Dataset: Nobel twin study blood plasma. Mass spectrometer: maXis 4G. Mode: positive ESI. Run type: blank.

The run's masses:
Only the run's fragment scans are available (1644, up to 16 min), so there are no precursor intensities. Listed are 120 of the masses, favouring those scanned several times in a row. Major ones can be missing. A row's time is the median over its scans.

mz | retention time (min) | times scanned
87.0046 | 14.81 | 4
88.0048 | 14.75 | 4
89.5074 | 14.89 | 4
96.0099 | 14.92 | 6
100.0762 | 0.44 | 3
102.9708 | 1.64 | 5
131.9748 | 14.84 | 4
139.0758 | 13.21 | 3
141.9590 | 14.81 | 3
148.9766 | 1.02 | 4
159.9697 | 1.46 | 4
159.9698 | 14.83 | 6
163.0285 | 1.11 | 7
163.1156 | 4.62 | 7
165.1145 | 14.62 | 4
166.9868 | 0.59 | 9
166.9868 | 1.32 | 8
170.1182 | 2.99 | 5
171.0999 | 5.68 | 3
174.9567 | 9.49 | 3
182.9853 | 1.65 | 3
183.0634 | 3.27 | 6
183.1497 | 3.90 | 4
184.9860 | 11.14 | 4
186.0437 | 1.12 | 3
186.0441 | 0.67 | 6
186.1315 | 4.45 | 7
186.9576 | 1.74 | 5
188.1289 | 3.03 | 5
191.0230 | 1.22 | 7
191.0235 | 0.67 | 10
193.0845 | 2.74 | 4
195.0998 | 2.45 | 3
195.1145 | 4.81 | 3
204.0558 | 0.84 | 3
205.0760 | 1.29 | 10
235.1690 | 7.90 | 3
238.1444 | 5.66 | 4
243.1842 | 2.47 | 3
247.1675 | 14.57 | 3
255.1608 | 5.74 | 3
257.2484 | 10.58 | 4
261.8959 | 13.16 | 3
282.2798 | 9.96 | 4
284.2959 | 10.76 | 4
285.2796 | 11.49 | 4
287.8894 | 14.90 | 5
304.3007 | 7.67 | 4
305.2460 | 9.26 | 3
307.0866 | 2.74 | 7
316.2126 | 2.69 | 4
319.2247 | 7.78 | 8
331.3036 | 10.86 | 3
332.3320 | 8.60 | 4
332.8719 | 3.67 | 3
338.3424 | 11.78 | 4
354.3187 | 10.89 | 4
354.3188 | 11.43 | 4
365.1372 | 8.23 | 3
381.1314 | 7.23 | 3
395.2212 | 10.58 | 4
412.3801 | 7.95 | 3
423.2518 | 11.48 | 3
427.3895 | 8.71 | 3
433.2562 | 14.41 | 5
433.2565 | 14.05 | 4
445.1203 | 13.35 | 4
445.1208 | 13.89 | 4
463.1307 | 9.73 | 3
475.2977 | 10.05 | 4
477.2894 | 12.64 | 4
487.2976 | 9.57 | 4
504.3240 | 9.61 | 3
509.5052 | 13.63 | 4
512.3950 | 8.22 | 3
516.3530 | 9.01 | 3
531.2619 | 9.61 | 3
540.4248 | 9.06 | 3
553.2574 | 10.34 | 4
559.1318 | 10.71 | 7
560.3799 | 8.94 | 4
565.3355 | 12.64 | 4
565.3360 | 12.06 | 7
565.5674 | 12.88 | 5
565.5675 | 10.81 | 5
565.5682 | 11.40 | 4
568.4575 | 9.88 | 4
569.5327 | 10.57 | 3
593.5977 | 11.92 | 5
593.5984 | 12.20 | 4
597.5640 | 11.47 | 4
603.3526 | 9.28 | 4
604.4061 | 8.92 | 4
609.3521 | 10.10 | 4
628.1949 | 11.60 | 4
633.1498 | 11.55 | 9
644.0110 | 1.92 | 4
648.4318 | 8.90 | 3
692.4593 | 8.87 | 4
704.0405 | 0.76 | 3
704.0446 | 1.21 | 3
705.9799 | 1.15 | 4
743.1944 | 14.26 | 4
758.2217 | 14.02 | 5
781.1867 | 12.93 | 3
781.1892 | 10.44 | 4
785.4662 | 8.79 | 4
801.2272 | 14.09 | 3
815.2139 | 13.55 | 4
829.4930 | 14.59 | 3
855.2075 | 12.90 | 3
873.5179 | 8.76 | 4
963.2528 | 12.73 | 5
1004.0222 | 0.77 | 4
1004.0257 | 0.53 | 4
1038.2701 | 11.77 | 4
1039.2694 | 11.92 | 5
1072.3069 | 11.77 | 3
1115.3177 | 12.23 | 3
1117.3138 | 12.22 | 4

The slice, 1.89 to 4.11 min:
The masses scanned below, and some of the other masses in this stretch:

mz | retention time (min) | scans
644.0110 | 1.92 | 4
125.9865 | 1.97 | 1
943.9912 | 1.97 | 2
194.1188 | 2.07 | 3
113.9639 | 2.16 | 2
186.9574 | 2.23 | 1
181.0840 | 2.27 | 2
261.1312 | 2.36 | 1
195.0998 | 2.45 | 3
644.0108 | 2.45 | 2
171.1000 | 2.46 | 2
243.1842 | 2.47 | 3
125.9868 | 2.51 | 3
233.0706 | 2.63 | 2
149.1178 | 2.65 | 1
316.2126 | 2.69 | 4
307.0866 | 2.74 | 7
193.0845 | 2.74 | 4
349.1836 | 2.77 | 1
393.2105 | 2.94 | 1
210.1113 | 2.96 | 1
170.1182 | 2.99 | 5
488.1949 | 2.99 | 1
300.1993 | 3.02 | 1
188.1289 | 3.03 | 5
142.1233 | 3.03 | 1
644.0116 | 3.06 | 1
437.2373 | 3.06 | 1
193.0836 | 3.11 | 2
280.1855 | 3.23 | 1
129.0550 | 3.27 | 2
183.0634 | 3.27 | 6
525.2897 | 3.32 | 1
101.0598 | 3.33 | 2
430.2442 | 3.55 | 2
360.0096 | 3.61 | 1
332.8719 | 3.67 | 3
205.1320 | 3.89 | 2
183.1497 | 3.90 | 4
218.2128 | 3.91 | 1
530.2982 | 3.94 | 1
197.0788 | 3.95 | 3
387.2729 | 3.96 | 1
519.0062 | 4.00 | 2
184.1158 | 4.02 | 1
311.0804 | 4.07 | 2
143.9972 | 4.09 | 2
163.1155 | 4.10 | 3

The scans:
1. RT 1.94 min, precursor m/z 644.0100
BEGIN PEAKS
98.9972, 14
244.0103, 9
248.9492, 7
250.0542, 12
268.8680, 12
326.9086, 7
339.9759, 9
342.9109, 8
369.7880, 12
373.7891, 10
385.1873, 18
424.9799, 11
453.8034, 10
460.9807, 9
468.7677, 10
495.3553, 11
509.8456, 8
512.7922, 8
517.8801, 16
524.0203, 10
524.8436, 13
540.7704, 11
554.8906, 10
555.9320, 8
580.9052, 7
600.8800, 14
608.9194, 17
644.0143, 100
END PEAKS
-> Likely inorganic or metal-containing ion.

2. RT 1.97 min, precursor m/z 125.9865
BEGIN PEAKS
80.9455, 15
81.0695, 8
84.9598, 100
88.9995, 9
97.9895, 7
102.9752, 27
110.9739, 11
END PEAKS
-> Likely inorganic or metal-containing ion. This scan alone may not settle the call.

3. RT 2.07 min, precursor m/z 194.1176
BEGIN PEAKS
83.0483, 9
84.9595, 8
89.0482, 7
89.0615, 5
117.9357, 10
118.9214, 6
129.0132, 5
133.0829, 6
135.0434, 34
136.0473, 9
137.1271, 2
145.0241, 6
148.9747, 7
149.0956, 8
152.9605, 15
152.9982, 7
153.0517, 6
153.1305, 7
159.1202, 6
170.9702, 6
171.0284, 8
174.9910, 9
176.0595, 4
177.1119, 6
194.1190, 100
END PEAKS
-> Ion formula probably C11H16NO2+.

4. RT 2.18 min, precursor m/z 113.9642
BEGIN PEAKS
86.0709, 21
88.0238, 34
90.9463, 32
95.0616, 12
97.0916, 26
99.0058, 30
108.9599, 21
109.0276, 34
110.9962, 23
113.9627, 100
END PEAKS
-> Likely inorganic or metal-containing ion. This scan alone may not settle the call.

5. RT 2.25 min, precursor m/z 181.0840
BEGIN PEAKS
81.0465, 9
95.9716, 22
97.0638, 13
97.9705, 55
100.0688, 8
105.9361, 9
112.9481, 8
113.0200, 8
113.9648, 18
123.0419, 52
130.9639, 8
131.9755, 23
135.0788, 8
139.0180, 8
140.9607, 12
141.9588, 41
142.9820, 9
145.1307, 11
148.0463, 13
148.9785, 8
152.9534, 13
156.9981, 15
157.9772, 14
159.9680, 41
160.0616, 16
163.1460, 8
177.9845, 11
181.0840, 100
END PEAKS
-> Likely inorganic or metal-containing ion. This scan alone may not settle the call.

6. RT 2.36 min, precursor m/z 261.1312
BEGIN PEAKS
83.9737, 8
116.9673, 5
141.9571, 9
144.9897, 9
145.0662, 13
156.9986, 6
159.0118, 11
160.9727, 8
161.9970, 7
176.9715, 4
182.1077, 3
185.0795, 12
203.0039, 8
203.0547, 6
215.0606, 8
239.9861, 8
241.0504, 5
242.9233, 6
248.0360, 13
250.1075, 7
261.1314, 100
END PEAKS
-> Ion formula probably C10H22NaO6+. Another ion of the same compound would help confirm this.

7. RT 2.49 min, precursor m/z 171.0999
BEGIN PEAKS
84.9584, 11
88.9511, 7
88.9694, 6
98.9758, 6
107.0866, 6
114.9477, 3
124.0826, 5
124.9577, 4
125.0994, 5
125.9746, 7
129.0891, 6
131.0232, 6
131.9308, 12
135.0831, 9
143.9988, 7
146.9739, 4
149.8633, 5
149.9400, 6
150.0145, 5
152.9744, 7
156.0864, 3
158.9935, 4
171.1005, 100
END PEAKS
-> Ion formula probably C7H16NaO3+. Another ion of the same compound would help confirm this.

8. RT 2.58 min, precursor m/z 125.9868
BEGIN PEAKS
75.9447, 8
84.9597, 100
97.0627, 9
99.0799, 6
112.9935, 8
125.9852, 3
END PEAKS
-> Likely inorganic or metal-containing ion.

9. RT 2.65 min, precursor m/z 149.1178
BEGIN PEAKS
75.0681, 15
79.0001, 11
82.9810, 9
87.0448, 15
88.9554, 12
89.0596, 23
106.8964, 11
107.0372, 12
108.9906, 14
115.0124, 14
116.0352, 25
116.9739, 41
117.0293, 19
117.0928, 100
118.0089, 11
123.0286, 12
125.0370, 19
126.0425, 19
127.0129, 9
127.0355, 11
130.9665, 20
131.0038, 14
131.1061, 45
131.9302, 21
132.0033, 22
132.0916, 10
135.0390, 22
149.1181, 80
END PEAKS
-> Ion formula probably C7H17O3+. This scan alone may not settle the call. Some main peaks are unassigned, so the spectrum may be mixed.

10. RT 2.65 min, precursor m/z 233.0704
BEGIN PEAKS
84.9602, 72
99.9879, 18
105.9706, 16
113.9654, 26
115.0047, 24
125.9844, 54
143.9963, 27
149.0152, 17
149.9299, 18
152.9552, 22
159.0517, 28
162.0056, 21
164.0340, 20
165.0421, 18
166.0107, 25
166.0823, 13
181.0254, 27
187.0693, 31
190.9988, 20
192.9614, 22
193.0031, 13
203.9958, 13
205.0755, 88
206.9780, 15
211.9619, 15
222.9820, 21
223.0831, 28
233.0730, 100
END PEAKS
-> Neutral losses: CO to 205.0755.

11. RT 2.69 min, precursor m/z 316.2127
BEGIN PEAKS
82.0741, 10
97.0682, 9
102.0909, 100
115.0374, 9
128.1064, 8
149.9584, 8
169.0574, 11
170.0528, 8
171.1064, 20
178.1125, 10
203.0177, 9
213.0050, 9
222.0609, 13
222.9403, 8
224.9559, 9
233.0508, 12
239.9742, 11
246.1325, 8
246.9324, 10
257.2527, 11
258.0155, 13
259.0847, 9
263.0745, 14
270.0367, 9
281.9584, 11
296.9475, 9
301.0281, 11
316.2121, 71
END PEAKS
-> Ion formula probably C16H30NO5+. This scan alone may not settle the call.

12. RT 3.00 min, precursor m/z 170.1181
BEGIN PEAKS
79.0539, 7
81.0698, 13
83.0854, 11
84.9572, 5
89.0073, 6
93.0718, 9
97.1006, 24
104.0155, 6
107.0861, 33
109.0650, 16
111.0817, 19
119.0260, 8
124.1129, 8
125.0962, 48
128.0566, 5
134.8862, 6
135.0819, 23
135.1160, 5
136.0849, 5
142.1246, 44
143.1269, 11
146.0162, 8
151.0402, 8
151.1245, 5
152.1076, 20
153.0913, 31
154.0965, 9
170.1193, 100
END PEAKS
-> Neutral losses: NH3 to 153.0913, H2O to 152.1076, H2O + NH3 to 135.0819, CH3NO to 125.0962.

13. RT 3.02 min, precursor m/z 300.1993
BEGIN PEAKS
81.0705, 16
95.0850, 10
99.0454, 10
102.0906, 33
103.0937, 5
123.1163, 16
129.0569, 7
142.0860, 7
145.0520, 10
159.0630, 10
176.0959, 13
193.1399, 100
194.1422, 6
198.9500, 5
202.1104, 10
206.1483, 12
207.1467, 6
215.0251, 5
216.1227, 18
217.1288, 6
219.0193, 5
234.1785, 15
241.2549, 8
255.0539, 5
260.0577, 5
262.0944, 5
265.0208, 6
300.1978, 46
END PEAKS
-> Unassigned.

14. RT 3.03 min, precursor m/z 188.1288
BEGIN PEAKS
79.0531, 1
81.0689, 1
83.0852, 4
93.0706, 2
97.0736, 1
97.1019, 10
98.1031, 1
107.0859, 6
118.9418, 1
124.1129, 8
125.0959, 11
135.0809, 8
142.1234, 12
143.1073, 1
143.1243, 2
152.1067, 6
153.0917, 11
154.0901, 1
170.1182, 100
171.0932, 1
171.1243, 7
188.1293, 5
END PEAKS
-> Likely formula C9H17NO3 ([M+H]+, ion C9H18NO3+). Likely class: Fatty Acyls.
Chance of each structure for C9H17NO3 [M+H]+:
  9-amino-9-oxononanoic acid, NC(=O)CCCCCCCC(=O)O: 32%
  8-amino-7-oxononanoic acid, CC(N)C(=O)CCCCCC(=O)O: 7%
  8-amino-2-methyl-8-oxooctanoic acid, CC(CCCCCC(N)=O)C(=O)O: 5%
  something else: 56%
Annotated peaks:
  97.1019 C7H13+ (C2H5NO3 lost)
  107.0859 C8H11+
  124.1129 C8H14N+ (CH2O2 + H2O lost)
  125.0959 C8H13O+ (CH5NO2 lost)
  135.0809 C9H11O+ (2 H2O + NH3 lost)
  142.1234 C8H16NO+ (CH2O2 lost)
  152.1067 C9H14NO+ (2 H2O lost)
  153.0917 C9H13O2+ (H2O + NH3 lost)
  170.1182 C9H16NO2+ (H2O lost)
  188.1293 C9H18NO3+ (precursor)

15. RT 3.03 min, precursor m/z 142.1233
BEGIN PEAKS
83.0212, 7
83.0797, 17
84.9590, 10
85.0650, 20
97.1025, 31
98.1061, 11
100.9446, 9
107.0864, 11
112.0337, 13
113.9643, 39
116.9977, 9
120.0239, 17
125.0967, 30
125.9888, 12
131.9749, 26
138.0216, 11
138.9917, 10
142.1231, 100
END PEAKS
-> The ion is C8H16NO+. May be an in-source fragment.

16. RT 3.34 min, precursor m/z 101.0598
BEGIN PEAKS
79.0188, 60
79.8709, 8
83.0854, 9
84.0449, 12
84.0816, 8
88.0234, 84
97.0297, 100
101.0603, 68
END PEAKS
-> Ion formula probably C5H9O2+. This scan alone may not settle the call. Some main peaks are unassigned, so the spectrum may be mixed.

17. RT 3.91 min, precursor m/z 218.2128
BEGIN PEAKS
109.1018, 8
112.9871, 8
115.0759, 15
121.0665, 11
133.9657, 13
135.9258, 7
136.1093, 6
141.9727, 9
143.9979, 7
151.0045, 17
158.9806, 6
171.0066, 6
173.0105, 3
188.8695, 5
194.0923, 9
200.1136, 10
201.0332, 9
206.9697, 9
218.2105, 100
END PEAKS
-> Ion formula probably C12H28NO2+. This scan alone may not settle the call.

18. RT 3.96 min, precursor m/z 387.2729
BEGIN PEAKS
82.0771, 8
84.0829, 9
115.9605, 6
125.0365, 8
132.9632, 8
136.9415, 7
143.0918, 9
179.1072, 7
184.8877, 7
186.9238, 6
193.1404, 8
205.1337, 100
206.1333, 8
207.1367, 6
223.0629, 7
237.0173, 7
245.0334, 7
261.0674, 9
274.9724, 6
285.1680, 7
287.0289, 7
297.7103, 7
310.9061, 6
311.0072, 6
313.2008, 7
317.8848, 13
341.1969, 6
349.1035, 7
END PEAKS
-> The ion is C20H36N4NaO2+. This scan alone may not settle the call.
Annotated peaks:
  143.0918 C5H11N4O+
  179.1072 C11H15O2+
  205.1337 C12H17N2O+ (C8H19N2NaO lost)
  285.1680 C14H22N4NaO+ (C6H14O lost)
  313.2008 C16H26N4NaO+ (C4H10O lost)

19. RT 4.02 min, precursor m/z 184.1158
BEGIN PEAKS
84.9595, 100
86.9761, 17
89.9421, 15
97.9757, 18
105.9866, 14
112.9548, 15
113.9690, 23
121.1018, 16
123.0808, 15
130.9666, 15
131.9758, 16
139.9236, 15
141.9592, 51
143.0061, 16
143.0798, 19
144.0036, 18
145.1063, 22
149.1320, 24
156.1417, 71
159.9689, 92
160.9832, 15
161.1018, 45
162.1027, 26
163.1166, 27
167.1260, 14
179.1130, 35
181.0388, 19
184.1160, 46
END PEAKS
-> Not annotated.

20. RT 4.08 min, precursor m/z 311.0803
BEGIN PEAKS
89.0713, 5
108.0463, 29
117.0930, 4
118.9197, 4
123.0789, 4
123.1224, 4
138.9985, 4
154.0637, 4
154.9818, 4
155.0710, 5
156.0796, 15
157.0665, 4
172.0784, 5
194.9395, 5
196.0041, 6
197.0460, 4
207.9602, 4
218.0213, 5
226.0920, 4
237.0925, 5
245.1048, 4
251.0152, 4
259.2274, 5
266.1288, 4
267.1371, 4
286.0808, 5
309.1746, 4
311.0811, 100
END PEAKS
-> Tentatively Sulfadimethoxine, COc1cc(NS(=O)(=O)c2ccc(N)cc2)nc(OC)n1 or a related isomer (C12H14N4O4S, [M+H]+).

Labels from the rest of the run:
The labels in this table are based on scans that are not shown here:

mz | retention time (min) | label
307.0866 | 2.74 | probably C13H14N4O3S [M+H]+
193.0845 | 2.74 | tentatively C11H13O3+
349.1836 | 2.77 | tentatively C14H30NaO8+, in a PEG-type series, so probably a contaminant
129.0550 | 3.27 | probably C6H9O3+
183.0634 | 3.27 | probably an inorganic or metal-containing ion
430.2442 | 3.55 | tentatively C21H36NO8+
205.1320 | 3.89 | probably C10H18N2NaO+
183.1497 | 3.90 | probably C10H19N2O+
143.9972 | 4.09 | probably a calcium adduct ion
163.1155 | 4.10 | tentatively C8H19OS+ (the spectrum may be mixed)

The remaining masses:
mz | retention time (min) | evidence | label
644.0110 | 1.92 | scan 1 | probably an inorganic or metal-containing ion
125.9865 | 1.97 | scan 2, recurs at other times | probably an inorganic or metal-containing ion (perhaps background, or a peak's tail)
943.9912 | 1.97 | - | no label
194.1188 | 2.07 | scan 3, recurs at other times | tentatively C11H16NO2+ (perhaps background, or a peak's tail)
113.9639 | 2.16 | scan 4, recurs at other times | probably an inorganic or metal-containing ion (perhaps background, or a peak's tail)
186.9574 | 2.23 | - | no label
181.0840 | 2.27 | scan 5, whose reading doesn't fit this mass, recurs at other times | no label (perhaps background, or a peak's tail)
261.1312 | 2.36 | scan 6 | tentatively C10H22NaO6+, in a PEG-type series, so probably a contaminant
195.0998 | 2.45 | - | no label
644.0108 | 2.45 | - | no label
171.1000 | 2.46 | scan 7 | tentatively C7H16NaO3+
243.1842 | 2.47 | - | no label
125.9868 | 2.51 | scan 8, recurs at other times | probably an inorganic or metal-containing ion (perhaps background, or a peak's tail)
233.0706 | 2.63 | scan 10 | no label
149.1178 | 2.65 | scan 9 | tentatively C7H17O3+ (the spectrum may be mixed)
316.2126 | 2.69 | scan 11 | tentatively C16H30NO5+
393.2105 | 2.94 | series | likely an ethoxylated polymer, in a series with steps of C2H4O
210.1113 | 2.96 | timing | probably [M+Na]+ of the molecule that gives 188.1289 (C9H17NO3)
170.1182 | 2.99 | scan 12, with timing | probably [M+H-H2O]+ of the molecule that gives 188.1289 (C9H17NO3)
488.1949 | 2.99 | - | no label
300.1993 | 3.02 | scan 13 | no label
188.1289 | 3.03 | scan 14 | probably C9H17NO3 [M+H]+
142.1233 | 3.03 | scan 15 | probably C8H16NO+
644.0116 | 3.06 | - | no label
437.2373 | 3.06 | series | likely an ethoxylated polymer, in a series with steps of C2H4O
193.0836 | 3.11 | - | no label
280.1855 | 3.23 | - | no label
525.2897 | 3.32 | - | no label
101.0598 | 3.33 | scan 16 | tentatively C5H9O2+ (the spectrum may be mixed)
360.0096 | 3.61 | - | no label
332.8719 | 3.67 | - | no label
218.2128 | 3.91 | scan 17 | tentatively C12H28NO2+
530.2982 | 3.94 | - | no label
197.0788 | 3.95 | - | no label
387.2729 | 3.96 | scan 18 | probably C20H36N4NaO2+
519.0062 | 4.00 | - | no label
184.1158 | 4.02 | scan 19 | no label
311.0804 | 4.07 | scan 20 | tentatively Sulfadimethoxine or an isomer, C12H14N4O4S [M+H]+, often an added standard

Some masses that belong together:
- At 3.03 min, 3 masses probably come from one molecule, C9H17NO3: 188.1289 [M+H]+, 210.1113 [M+Na]+ and 170.1182 [M+H-H2O]+.